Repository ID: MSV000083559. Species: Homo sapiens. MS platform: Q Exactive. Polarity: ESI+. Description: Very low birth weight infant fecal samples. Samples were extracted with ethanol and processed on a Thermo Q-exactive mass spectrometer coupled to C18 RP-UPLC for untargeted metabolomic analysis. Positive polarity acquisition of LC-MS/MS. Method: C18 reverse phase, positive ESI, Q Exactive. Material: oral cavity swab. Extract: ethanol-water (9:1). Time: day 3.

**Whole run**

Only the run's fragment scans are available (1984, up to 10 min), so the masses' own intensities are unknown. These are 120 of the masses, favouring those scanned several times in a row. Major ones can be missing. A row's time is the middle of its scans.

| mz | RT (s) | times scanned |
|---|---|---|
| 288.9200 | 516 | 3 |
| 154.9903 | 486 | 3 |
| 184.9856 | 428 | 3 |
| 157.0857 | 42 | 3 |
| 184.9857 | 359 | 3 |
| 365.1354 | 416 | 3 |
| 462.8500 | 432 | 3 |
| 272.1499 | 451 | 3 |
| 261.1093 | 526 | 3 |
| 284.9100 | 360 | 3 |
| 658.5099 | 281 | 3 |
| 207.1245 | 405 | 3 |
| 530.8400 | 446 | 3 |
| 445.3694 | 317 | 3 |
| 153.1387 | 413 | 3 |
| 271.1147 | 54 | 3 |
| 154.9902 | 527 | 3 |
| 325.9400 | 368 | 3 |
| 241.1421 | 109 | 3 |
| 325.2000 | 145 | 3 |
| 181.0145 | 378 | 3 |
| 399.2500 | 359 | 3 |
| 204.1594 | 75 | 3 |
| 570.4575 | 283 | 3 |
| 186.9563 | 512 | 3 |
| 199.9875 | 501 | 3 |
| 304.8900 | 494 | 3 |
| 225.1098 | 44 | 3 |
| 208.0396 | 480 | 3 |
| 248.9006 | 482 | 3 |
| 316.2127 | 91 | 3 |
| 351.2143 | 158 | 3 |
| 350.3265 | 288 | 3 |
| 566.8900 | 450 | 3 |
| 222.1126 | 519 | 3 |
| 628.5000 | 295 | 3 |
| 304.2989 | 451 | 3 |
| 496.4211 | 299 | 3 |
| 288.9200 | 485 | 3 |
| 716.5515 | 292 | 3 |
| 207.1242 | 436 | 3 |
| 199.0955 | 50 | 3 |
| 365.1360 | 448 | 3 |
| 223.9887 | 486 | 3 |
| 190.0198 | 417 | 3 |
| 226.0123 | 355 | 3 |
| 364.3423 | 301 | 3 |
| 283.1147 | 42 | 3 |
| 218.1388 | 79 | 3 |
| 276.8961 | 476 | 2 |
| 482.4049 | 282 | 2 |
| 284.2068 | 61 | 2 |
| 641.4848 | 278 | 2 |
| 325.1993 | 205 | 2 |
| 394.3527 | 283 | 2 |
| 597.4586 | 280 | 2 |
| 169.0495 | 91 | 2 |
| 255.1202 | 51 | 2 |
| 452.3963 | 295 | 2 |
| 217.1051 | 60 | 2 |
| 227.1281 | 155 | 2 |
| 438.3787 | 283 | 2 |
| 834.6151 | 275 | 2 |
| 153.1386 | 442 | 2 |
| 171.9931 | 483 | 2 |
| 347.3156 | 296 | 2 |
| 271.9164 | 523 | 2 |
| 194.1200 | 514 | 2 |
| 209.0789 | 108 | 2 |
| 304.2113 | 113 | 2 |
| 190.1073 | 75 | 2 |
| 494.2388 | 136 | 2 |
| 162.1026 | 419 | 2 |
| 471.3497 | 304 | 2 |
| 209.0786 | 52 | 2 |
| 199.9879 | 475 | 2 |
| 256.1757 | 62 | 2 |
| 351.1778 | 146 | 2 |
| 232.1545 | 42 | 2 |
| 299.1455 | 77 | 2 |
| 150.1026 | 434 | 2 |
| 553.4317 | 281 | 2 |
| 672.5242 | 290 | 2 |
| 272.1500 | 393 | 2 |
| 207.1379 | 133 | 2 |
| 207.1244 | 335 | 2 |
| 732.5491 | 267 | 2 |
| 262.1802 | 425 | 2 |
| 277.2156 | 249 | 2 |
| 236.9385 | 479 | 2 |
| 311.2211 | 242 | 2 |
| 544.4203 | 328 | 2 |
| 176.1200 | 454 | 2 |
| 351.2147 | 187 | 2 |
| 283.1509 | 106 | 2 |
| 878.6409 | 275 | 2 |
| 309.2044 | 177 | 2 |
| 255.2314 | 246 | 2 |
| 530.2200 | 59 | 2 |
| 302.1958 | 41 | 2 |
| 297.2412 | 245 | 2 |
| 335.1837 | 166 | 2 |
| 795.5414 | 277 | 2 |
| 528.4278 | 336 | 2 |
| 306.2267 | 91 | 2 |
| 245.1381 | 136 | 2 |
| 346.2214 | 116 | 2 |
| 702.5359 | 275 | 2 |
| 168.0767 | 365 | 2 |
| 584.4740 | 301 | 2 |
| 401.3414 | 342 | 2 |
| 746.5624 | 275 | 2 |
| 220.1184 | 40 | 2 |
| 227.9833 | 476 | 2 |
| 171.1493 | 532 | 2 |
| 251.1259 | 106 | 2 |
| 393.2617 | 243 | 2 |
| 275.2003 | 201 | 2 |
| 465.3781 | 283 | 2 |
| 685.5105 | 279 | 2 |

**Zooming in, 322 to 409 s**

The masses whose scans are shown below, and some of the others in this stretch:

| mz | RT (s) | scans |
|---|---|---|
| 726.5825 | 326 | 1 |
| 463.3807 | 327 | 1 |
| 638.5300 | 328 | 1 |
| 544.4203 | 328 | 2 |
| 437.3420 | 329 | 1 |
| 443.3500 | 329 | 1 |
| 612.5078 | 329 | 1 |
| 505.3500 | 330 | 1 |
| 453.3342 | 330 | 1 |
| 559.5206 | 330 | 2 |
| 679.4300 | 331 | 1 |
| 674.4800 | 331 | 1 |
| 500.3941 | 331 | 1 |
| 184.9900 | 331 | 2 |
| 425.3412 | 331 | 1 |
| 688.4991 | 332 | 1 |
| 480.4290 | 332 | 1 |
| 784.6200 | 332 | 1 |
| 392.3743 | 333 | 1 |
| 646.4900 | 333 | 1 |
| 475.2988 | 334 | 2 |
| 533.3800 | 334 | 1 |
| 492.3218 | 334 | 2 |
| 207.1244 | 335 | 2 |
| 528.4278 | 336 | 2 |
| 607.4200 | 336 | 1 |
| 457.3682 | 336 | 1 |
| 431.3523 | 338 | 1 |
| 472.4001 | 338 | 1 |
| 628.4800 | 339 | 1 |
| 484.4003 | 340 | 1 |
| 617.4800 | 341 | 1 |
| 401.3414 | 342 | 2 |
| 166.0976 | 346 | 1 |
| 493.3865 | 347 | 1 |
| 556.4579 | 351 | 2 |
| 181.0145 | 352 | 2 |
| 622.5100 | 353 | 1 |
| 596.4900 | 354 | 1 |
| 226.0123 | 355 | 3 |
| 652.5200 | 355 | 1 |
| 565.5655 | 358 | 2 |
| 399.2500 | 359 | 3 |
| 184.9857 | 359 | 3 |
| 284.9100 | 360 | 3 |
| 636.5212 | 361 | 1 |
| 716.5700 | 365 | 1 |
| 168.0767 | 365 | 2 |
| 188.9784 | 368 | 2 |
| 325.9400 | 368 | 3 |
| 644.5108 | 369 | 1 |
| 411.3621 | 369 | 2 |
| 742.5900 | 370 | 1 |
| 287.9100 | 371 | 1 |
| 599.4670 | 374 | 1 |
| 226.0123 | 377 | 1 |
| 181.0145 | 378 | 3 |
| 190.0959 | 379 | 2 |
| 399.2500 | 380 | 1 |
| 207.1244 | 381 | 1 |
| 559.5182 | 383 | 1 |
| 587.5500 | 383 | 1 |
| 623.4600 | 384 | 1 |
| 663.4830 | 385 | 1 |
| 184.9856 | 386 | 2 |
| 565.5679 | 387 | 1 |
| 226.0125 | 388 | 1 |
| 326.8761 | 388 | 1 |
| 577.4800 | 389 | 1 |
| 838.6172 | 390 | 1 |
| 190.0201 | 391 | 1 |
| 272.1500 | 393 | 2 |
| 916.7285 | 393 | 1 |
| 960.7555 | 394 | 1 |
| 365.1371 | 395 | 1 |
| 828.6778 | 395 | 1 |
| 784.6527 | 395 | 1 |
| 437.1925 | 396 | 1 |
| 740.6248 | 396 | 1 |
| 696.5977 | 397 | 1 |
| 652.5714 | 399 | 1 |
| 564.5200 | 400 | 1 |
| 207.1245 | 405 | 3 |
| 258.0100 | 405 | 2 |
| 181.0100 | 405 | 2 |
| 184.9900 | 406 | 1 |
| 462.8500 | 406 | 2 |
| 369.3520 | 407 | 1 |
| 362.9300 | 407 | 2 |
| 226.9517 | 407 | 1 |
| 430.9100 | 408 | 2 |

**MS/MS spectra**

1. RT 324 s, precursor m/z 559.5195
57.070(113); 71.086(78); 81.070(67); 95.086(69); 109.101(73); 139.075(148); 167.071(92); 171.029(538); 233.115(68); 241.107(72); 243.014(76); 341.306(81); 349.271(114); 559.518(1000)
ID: Ion formula probably C34H68N2NaO2+. This ion alone may not settle the call.

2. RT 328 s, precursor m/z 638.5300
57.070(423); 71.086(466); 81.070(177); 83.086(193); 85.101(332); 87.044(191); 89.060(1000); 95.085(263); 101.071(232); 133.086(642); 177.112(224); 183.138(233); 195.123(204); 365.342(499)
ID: Low-mass fragments fit 101.071 C4H9N2O+, 95.085 C7H11+, 89.060 C4H9O2+, 87.044 C4H7O2+, 85.101 C6H13+, 83.086 C6H11+, 81.070 C6H9+, 71.086 C5H11+, 57.070 C4H9+. No confident formula. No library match.

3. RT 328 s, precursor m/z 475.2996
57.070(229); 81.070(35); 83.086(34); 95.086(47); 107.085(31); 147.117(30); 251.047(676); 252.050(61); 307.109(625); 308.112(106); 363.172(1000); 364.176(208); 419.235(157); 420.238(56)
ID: Ion C28H44O4P+, likely [M+H]+ of C28H43O4P; structure open.
Fragment ions:
- 57.070 = C4H9+
- 95.086 = C7H11+
- 251.047 = C12H12O4P+
- 307.109 = C16H20O4P+
- 363.172 = C20H28O4P+
- 419.235 = C24H36O4P+

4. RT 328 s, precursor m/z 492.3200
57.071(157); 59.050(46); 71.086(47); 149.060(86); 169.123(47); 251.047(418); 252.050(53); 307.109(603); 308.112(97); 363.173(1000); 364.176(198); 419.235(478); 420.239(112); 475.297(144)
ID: Elutes with scan 3, and the two masses fit one molecule, C28H43O4P, as [M+H]+ there and [M+NH4]+ here. Tentatively bis(2,4-ditert-butylphenyl) hydrogen phosphate, CC(C)(C)c1ccc(OP(=O)(O)Oc2ccc(C(C)(C)C)cc2C(C)(C)C)c(C(C)(C)C)c1 (C28H43O4P, [M+NH4]+).
Fragment ions:
- 57.071 = C4H9+
- 59.050 = C3H7O+
- 71.086 = C5H11+
- 251.047 = C12H12O4P+
- 307.109 = C16H20O4P+
- 363.173 = C20H28O4P+
- 419.235 = C24H36O4P+
- 475.297 = C28H44O4P+
Candidates for C28H43O4P [M+NH4]+, with the chance of each:
- bis(2,4-ditert-butylphenyl) hydrogen phosphate, CC(C)(C)c1ccc(OP(=O)(O)Oc2ccc(C(C)(C)C)cc2C(C)(C)C)c(C(C)(C)C)c1 (0.63)
- bis(2,6-ditert-butylphenyl) hydrogen phosphate, CC(C)(C)c1cccc(C(C)(C)C)c1OP(=O)(O)Oc1c(C(C)(C)C)cccc1C(C)(C)C (0.04)
- bis(3,5-ditert-butylphenyl) hydrogen phosphate, CC(C)(C)c1cc(OP(=O)(O)Oc2cc(C(C)(C)C)cc(C(C)(C)C)c2)cc(C(C)(C)C)c1 (0.03)
- something else (0.30)

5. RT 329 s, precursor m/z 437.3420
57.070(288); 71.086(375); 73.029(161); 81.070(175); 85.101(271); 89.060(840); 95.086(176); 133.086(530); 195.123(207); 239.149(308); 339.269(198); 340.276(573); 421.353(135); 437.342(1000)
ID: Ion formula probably C30H45O2+. This ion alone may not settle the call.
Fragment ions:
- 57.070 = C4H9+
- 71.086 = C5H11+
- 73.029 = C3H5O2+
- 81.070 = C6H9+
- 85.101 = C6H13+
- 95.086 = C7H11+
- 339.269 = C24H35O+
- 437.342 = C30H45O2+ precursor

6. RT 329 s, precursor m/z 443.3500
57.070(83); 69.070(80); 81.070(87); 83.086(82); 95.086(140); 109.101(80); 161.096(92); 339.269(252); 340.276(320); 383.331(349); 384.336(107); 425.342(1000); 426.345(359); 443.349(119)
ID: Mass differences fit H2O to 425.342, C2H4O2 to 383.331. Low-mass fragments fit 109.101 C8H13+, 95.086 C7H11+, 83.086 C6H11+, 81.070 C6H9+, 69.070 C5H9+, 57.070 C4H9+. No confident formula. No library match.

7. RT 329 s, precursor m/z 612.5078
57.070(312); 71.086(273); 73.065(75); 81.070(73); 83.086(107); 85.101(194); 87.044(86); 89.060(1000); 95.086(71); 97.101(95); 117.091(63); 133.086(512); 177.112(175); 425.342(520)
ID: Ion C32H70NO9+, likely [M+NH4]+ of C32H66O9; structure open.
Fragment ions:
- 57.070 = C4H9+
- 71.086 = C5H11+
- 73.065 = C4H9O+
- 81.070 = C6H9+
- 83.086 = C6H11+
- 85.101 = C6H13+
- 87.044 = C4H7O2+
- 95.086 = C7H11+
- 97.101 = C7H13+
- 117.091 = C6H13O2+
Candidates for C32H66O9 [M+NH4]+, with the chance of each:
- CCCCCCCCCCCCCCCCOCCOCCOCCOCCOCCOCCOCCOCCO (0.47)
- something else (0.53)

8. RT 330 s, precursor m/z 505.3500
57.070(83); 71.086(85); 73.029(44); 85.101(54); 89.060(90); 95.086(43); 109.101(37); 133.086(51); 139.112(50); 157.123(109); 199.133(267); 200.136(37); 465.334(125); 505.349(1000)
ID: Ion C28H50NaO6+, likely [M+Na]+ of C28H50O6; structure open. This ion alone may not settle the call.
Fragment ions:
- 57.070 = C4H9+
- 71.086 = C5H11+
- 73.029 = C3H5O2+
- 85.101 = C6H13+
- 95.086 = C7H11+
- 109.101 = C8H13+
- 139.112 = C9H15O+
- 157.123 = C9H17O2+
- 199.133 = C11H19O3+
- 505.349 = C28H50NaO6+ precursor

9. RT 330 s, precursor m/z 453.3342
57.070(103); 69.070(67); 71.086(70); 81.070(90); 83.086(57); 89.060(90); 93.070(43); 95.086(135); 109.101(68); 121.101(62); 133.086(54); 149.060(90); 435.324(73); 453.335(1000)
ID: Composition C30H45O3+; not identified further. This scan alone may not settle the call.
Fragment ions:
- 57.070 = C4H9+
- 69.070 = C5H9+
- 71.086 = C5H11+
- 81.070 = C6H9+
- 83.086 = C6H11+
- 93.070 = C7H9+
- 95.086 = C7H11+
- 109.101 = C8H13+
- 121.101 = C9H13+
- 149.060 = C9H9O2+
- 435.324 = C30H43O2+
- 453.335 = C30H45O3+ precursor

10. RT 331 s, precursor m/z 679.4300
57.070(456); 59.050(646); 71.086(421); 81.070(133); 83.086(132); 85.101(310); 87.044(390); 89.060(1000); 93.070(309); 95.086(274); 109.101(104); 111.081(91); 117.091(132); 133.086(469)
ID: Low-mass fragments fit 109.101 C8H13+, 95.086 C7H11+, 93.070 C7H9+, 89.060 C4H9O2+, 87.044 C4H7O2+, 85.101 C6H13+, 83.086 C6H11+, 81.070 C6H9+, 71.086 C5H11+, 59.050 C3H7O+, 57.070 C4H9+. No confident formula. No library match.

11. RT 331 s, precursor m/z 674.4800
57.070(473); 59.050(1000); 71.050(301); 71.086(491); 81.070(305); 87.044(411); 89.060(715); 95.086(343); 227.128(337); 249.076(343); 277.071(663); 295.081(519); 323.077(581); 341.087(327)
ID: Ion formula probably C36H68NO10+.
Fragment ions:
- 57.070 = C4H9+
- 59.050 = C3H7O+
- 71.050 = C4H7O+
- 71.086 = C5H11+
- 81.070 = C6H9+
- 87.044 = C4H7O2+
- 95.086 = C7H11+
- 227.128 = C12H19O4+
- 249.076 = C13H13O5+
- 277.071 = C14H13O6+
- 295.081 = C14H15O7+

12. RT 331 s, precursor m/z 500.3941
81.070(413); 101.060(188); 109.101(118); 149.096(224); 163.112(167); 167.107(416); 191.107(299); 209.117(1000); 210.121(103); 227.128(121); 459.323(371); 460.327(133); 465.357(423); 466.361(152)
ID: Appears at about the same time as scan 8, and together they fit one molecule, C28H50O6, as [M+Na]+ there and [M+NH4]+ here. The ion is then C28H54NO6+.
Fragment ions:
- 81.070 = C6H9+
- 101.060 = C5H9O2+
- 109.101 = C8H13+
- 149.096 = C10H13O+
- 163.112 = C11H15O+
- 167.107 = C10H15O2+
- 191.107 = C12H15O2+
- 209.117 = C12H17O3+
- 227.128 = C12H19O4+
- 465.357 = C28H49O5+

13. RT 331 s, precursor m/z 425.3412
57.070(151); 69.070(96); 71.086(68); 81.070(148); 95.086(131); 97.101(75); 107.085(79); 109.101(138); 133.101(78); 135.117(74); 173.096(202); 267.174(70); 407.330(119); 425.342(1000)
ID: Ion formula probably C29H45O2+.
Fragment ions:
- 57.070 = C4H9+
- 69.070 = C5H9+
- 71.086 = C5H11+
- 81.070 = C6H9+
- 95.086 = C7H11+
- 97.101 = C7H13+
- 107.085 = C8H11+
- 109.101 = C8H13+
- 133.101 = C10H13+
- 135.117 = C10H15+
- 173.096 = C12H13O+
- 267.174 = C19H23O+
- 407.330 = C29H43O+
- 425.342 = C29H45O2+ precursor

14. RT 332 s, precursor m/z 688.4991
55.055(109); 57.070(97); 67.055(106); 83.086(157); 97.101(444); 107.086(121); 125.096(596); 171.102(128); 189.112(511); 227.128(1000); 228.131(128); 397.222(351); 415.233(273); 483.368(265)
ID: Ion formula probably C37H70NO10+.
Fragment ions:
- 55.055 = C4H7+
- 57.070 = C4H9+
- 67.055 = C5H7+
- 83.086 = C6H11+
- 97.101 = C7H13+
- 107.086 = C8H11+
- 125.096 = C8H13O+
- 171.102 = C9H15O3+
- 189.112 = C9H17O4+
- 227.128 = C12H19O4+
- 415.233 = C21H35O8+
- 483.368 = C28H51O6+

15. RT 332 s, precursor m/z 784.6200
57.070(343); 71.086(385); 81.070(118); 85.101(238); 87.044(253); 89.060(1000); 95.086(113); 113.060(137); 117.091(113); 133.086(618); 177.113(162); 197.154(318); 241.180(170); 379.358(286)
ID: Low-mass fragments fit 95.086 C7H11+, 89.060 C4H9O2+, 87.044 C4H7O2+, 85.101 C6H13+, 81.070 C6H9+, 71.086 C5H11+, 57.070 C4H9+. No confident formula. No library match.

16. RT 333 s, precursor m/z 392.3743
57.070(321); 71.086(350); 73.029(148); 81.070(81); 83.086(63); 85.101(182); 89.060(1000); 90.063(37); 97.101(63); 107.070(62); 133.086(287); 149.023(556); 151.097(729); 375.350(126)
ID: Tentatively 2-[2-(2-hexadecoxyethoxy)ethoxy]ethanol, CCCCCCCCCCCCCCCCOCCOCCOCCO or a related isomer (C22H46O4, [M+NH4]+).
Fragment ions:
- 57.070 = C4H9+
- 71.086 = C5H11+
- 73.029 = C3H5O2+
- 81.070 = C6H9+
- 83.086 = C6H11+
- 85.101 = C6H13+
- 97.101 = C7H13+
- 107.070 = C4H11O3+
- 151.097 = C6H15O4+
- 375.350 = C22H47O4+

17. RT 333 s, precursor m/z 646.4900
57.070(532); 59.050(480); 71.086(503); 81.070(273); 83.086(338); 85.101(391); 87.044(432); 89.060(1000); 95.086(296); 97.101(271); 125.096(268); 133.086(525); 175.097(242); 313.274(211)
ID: Ion formula probably C35H68NO9+.
Fragment ions:
- 57.070 = C4H9+
- 59.050 = C3H7O+
- 71.086 = C5H11+
- 81.070 = C6H9+
- 83.086 = C6H11+
- 85.101 = C6H13+
- 87.044 = C4H7O2+
- 95.086 = C7H11+
- 97.101 = C7H13+
- 125.096 = C8H13O+
- 175.097 = C8H15O4+
- 313.274 = C19H37O3+

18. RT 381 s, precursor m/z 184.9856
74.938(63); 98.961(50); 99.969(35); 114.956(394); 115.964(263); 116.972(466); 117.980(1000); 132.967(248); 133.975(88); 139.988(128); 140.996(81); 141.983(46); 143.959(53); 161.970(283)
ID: Likely inorganic or metal-containing ion.

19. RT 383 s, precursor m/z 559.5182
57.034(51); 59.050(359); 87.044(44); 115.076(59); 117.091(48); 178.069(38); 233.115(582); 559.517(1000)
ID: Ion formula probably C36H67N2O2+. This scan alone may not settle the call.

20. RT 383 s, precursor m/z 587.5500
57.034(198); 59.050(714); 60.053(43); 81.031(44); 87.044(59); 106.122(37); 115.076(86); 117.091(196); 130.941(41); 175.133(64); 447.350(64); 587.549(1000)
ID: [M+Na]+ of C36H72N2O2; probably N-[2-(hexadecanoylamino)ethyl]octadecanamide, CCCCCCCCCCCCCCCCCC(=O)NCCNC(=O)CCCCCCCCCCCCCCC or a near isomer. Likely class: Fatty Acyls. This ion alone may not settle the call.
Fragment ions:
- 57.034 = C3H5O+
- 59.050 = C3H7O+
- 81.031 = C3H6NaO+
- 87.044 = C4H7O2+
- 115.076 = C6H11O2+
- 117.091 = C6H13O2+
- 587.549 = C36H72N2NaO2+ precursor

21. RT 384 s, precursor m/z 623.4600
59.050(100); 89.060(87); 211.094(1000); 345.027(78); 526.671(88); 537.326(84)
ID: Ion formula probably C38H64NaO5+. This ion alone may not settle the call.
Fragment ions:
- 59.050 = C3H7O+
- 211.094 = C9H16NaO4+

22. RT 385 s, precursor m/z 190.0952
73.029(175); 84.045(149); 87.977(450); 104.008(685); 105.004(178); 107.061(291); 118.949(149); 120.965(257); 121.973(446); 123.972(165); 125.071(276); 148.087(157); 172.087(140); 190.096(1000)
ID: Low-mass fragments fit 84.045 C4H6NO+. No confident formula. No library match.

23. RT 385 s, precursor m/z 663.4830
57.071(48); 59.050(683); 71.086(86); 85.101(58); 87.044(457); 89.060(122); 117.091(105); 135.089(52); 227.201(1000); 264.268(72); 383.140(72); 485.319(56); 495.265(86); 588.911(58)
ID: Low-mass fragments fit 89.060 C4H9O2+, 87.044 C4H7O2+, 85.101 C6H13+, 71.086 C5H11+, 59.050 C3H7O+. No confident formula. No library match.

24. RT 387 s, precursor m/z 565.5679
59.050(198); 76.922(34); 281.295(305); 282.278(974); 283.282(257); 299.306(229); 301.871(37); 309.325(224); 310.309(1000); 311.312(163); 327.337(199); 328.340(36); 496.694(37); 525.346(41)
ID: Elutes with scan 20, and together they fit one molecule, C36H72N2O2, as [M+Na]+ there and [M+H]+ here. [M+H]+ of C36H72N2O2; probably N-[2-(hexadecanoylamino)ethyl]octadecanamide, CCCCCCCCCCCCCCCCCC(=O)NCCNC(=O)CCCCCCCCCCCCCCC or a near isomer.
Fragment ions:
- 59.050 = C3H7O+
- 281.295 = C18H37N2+
- 282.278 = C18H36NO+
- 299.306 = C18H39N2O+
- 309.325 = C20H41N2+
- 310.309 = C20H40NO+
- 327.337 = C20H43N2O+

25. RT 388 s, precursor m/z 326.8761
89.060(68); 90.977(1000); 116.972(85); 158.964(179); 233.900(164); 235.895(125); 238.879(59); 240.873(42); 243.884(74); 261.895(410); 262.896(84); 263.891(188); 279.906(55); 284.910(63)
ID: Likely inorganic or metal-containing ion.

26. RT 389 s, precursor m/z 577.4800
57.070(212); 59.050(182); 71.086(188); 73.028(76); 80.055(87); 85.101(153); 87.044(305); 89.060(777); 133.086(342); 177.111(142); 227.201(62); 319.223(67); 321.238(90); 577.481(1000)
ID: Low-mass fragments fit 89.060 C4H9O2+, 87.044 C4H7O2+, 85.101 C6H13+, 73.028 C3H5O2+, 71.086 C5H11+, 59.050 C3H7O+, 57.070 C4H9+. Tentative formulas, best first: C31H65N2O7+ 0.34. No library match.

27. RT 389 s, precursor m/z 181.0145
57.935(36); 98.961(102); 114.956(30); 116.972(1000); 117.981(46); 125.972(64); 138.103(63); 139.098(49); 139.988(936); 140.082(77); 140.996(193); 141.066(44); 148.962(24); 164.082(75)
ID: Reads as nickel adduct ion (NiC6H9N3+).

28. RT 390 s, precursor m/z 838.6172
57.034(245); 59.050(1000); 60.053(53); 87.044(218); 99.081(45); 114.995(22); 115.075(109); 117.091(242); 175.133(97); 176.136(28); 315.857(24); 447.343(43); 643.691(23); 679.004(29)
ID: Low-mass fragments fit 87.044 C4H7O2+, 59.050 C3H7O+, 57.034 C3H5O+. No confident formula. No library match.

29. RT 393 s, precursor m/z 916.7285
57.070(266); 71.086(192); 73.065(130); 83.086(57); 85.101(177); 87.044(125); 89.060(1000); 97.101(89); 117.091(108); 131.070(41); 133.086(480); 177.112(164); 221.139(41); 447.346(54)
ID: Low-mass fragments fit 97.101 C7H13+, 89.060 C4H9O2+, 87.044 C4H7O2+, 85.101 C6H13+, 83.086 C6H11+, 71.086 C5H11+, 57.070 C4H9+. No confident formula. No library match.

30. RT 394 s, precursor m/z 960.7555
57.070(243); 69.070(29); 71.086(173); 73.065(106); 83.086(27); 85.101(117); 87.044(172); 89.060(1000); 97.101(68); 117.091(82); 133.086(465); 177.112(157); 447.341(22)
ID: Ion C50H106NO15+, likely [M+NH4]+ of C50H102O15; structure open.
Fragment ions:
- 57.070 = C4H9+
- 71.086 = C5H11+
- 73.065 = C4H9O+
- 85.101 = C6H13+
- 87.044 = C4H7O2+
- 89.060 = C4H9O2+
- 97.101 = C7H13+
- 117.091 = C6H13O2+
- 133.086 = C6H13O3+
- 177.112 = C8H17O4+
Candidates for C50H102O15 [M+NH4]+, with the chance of each:
- CCCCCCCCCCCCCCCCCCCCCCOCCOCCOCCOCCOCCOCCOCCOCCOCCOCCOCCOCCOCCOCCO (in silico) (0.15)
- something else (0.85)

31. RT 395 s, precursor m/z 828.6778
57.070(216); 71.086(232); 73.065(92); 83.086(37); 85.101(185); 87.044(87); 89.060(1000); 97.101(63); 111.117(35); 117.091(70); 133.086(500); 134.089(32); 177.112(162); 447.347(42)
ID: Ion formula probably C44H94NO12+.
Fragment ions:
- 57.070 = C4H9+
- 71.086 = C5H11+
- 73.065 = C4H9O+
- 85.101 = C6H13+
- 87.044 = C4H7O2+
- 97.101 = C7H13+
- 117.091 = C6H13O2+
- 447.347 = C28H47O4+
Candidates for C44H90O12 [M+NH4]+, with the chance of each:
- CCCCCCCCCCCCCCCCCCCCCCOCCOCCOCCOCCOCCOCCOCCOCCOCCOCCOCCO (in silico) (0.17)
- something else (0.83)

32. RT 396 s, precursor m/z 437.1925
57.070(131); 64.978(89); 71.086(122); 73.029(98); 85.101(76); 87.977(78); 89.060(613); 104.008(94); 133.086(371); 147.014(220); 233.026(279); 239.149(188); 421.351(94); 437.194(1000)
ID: Low-mass fragments fit 89.060 C4H9O2+, 85.101 C6H13+, 73.029 C3H5O2+, 71.086 C5H11+, 57.070 C4H9+. No confident formula. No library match.

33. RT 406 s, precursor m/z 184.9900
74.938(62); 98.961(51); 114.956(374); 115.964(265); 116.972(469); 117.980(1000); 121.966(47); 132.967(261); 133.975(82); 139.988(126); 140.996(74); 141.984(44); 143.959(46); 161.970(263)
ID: Likely inorganic or metal-containing ion.

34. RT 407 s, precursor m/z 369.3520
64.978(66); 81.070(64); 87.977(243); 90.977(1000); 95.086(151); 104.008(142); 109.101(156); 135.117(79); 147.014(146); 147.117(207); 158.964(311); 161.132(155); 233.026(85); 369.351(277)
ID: Composition C27H45+; not identified further. This scan alone may not settle the call. Much of the strong signal is not assigned to this ion.

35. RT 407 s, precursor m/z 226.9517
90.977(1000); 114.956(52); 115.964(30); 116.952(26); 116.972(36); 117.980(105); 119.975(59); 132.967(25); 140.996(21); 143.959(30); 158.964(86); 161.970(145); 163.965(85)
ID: Likely salt cluster ion.

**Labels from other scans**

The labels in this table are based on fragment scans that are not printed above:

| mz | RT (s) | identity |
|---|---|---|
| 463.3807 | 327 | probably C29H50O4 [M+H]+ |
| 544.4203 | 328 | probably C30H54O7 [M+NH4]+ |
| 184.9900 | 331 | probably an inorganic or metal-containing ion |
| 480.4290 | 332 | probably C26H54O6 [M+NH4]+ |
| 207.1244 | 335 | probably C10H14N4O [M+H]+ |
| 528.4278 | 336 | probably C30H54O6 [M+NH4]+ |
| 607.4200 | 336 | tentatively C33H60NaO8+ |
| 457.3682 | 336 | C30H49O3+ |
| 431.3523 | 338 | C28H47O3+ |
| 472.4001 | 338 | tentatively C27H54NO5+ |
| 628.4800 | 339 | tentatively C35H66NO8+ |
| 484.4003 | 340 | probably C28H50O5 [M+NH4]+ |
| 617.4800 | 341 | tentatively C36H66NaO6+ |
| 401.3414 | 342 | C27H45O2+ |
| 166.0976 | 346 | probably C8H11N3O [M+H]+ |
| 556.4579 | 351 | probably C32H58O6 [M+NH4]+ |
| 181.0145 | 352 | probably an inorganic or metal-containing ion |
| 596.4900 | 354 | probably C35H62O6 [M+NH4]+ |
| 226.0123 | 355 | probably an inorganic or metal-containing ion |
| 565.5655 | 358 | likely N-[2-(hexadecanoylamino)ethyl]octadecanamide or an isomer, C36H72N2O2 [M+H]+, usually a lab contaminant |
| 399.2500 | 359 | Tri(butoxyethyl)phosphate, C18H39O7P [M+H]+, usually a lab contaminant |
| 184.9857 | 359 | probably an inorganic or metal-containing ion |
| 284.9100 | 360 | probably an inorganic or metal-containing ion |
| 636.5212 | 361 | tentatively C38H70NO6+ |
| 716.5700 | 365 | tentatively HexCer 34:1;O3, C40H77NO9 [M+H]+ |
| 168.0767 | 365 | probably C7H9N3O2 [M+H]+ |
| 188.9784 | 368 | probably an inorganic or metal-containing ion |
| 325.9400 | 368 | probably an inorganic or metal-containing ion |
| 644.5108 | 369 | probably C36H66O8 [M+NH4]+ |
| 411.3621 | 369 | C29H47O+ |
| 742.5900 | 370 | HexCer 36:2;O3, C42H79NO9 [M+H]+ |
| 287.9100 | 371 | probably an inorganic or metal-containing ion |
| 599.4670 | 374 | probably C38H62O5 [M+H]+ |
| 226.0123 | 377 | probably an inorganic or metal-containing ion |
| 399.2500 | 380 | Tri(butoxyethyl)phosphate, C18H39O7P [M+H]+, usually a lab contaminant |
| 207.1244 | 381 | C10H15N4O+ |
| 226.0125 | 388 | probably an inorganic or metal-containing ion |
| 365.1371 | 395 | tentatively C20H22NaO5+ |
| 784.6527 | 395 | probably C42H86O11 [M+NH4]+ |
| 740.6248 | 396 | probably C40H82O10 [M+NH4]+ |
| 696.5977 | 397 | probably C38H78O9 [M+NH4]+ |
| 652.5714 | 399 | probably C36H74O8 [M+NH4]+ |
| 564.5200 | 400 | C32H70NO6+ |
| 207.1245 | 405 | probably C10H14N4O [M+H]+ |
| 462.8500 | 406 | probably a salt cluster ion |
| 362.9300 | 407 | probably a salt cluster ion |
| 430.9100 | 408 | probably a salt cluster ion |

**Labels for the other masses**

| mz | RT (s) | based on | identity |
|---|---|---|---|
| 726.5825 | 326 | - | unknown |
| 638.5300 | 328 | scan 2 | unknown |
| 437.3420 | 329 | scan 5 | tentatively C30H45O2+ |
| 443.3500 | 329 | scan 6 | unknown |
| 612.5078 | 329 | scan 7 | probably C32H66O9 [M+NH4]+ |
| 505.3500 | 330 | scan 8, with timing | probably [M+Na]+ of the molecule that gives 500.3941 (C28H50O6) |
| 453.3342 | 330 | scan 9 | probably C30H45O3+ |
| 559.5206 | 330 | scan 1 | tentatively C34H68N2NaO2+ |
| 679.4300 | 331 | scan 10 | unknown |
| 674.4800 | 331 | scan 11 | tentatively C36H68NO10+ |
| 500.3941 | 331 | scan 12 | probably C28H50O6 [M+NH4]+ |
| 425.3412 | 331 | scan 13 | tentatively C29H45O2+ |
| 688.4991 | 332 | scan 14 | tentatively C37H70NO10+ |
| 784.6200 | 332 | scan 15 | unknown |
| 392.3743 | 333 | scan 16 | tentatively 2-[2-(2-hexadecoxyethoxy)ethoxy]ethanol or an isomer, C22H46O4 [M+NH4]+, usually a lab contaminant |
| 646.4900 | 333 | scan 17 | tentatively C35H68NO9+ |
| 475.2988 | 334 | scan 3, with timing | probably [M+H]+ of the molecule that gives 492.3218 (C28H43O4P), usually a lab contaminant |
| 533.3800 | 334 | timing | probably [M+Na]+ of the molecule that gives 528.4278 (C30H54O6) |
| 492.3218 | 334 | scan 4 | tentatively bis(2,4-ditert-butylphenyl) hydrogen phosphate, C28H43O4P [M+NH4]+, usually a lab contaminant |
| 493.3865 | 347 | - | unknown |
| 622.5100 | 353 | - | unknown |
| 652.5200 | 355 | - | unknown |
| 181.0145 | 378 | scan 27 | probably a nickel adduct ion |
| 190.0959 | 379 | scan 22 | unknown |
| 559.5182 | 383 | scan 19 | tentatively C36H67N2O2+ |
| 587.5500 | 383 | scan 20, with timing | probably [M+Na]+ of the molecule that gives 565.5679 (likely N-[2-(hexadecanoylamino)ethyl]octadecanamide or an isomer), usually a lab contaminant |
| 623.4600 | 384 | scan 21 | tentatively C38H64NaO5+ |
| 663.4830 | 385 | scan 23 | unknown |
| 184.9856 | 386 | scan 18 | probably an inorganic or metal-containing ion |
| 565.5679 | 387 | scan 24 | likely N-[2-(hexadecanoylamino)ethyl]octadecanamide or an isomer, C36H72N2O2 [M+H]+, usually a lab contaminant |
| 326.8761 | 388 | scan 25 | probably an inorganic or metal-containing ion |
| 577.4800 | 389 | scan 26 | unknown |
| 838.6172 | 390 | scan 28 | unknown |
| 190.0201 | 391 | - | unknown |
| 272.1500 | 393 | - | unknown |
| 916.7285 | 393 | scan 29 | unknown |
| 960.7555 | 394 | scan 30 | probably C50H102O15 [M+NH4]+ |
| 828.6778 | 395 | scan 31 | tentatively C44H94NO12+ |
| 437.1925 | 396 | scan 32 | unknown |
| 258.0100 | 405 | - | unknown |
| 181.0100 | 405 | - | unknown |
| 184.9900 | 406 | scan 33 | probably an inorganic or metal-containing ion |
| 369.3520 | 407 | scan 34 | probably C27H45+ (the spectrum may be mixed) |
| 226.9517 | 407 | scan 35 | probably a salt cluster ion |

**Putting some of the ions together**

- At 331 s, 2 masses probably come from one molecule, C28H50O6: 500.3941 [M+NH4]+ and 505.3500 [M+Na]+.
- At 334 s, 2 masses probably come from one molecule, tentatively bis(2,4-ditert-butylphenyl) hydrogen phosphate (C28H43O4P), usually a lab contaminant: 492.3218 [M+NH4]+ and 475.2988 [M+H]+.
- At 336 s, 2 masses probably come from one molecule, C30H54O6: 528.4278 [M+NH4]+ and 533.3800 [M+Na]+.
- At 387 s, 2 masses probably come from one molecule, likely N-[2-(hexadecanoylamino)ethyl]octadecanamide or an isomer (C36H72N2O2), usually a lab contaminant: 565.5679 [M+H]+ and 587.5500 [M+Na]+.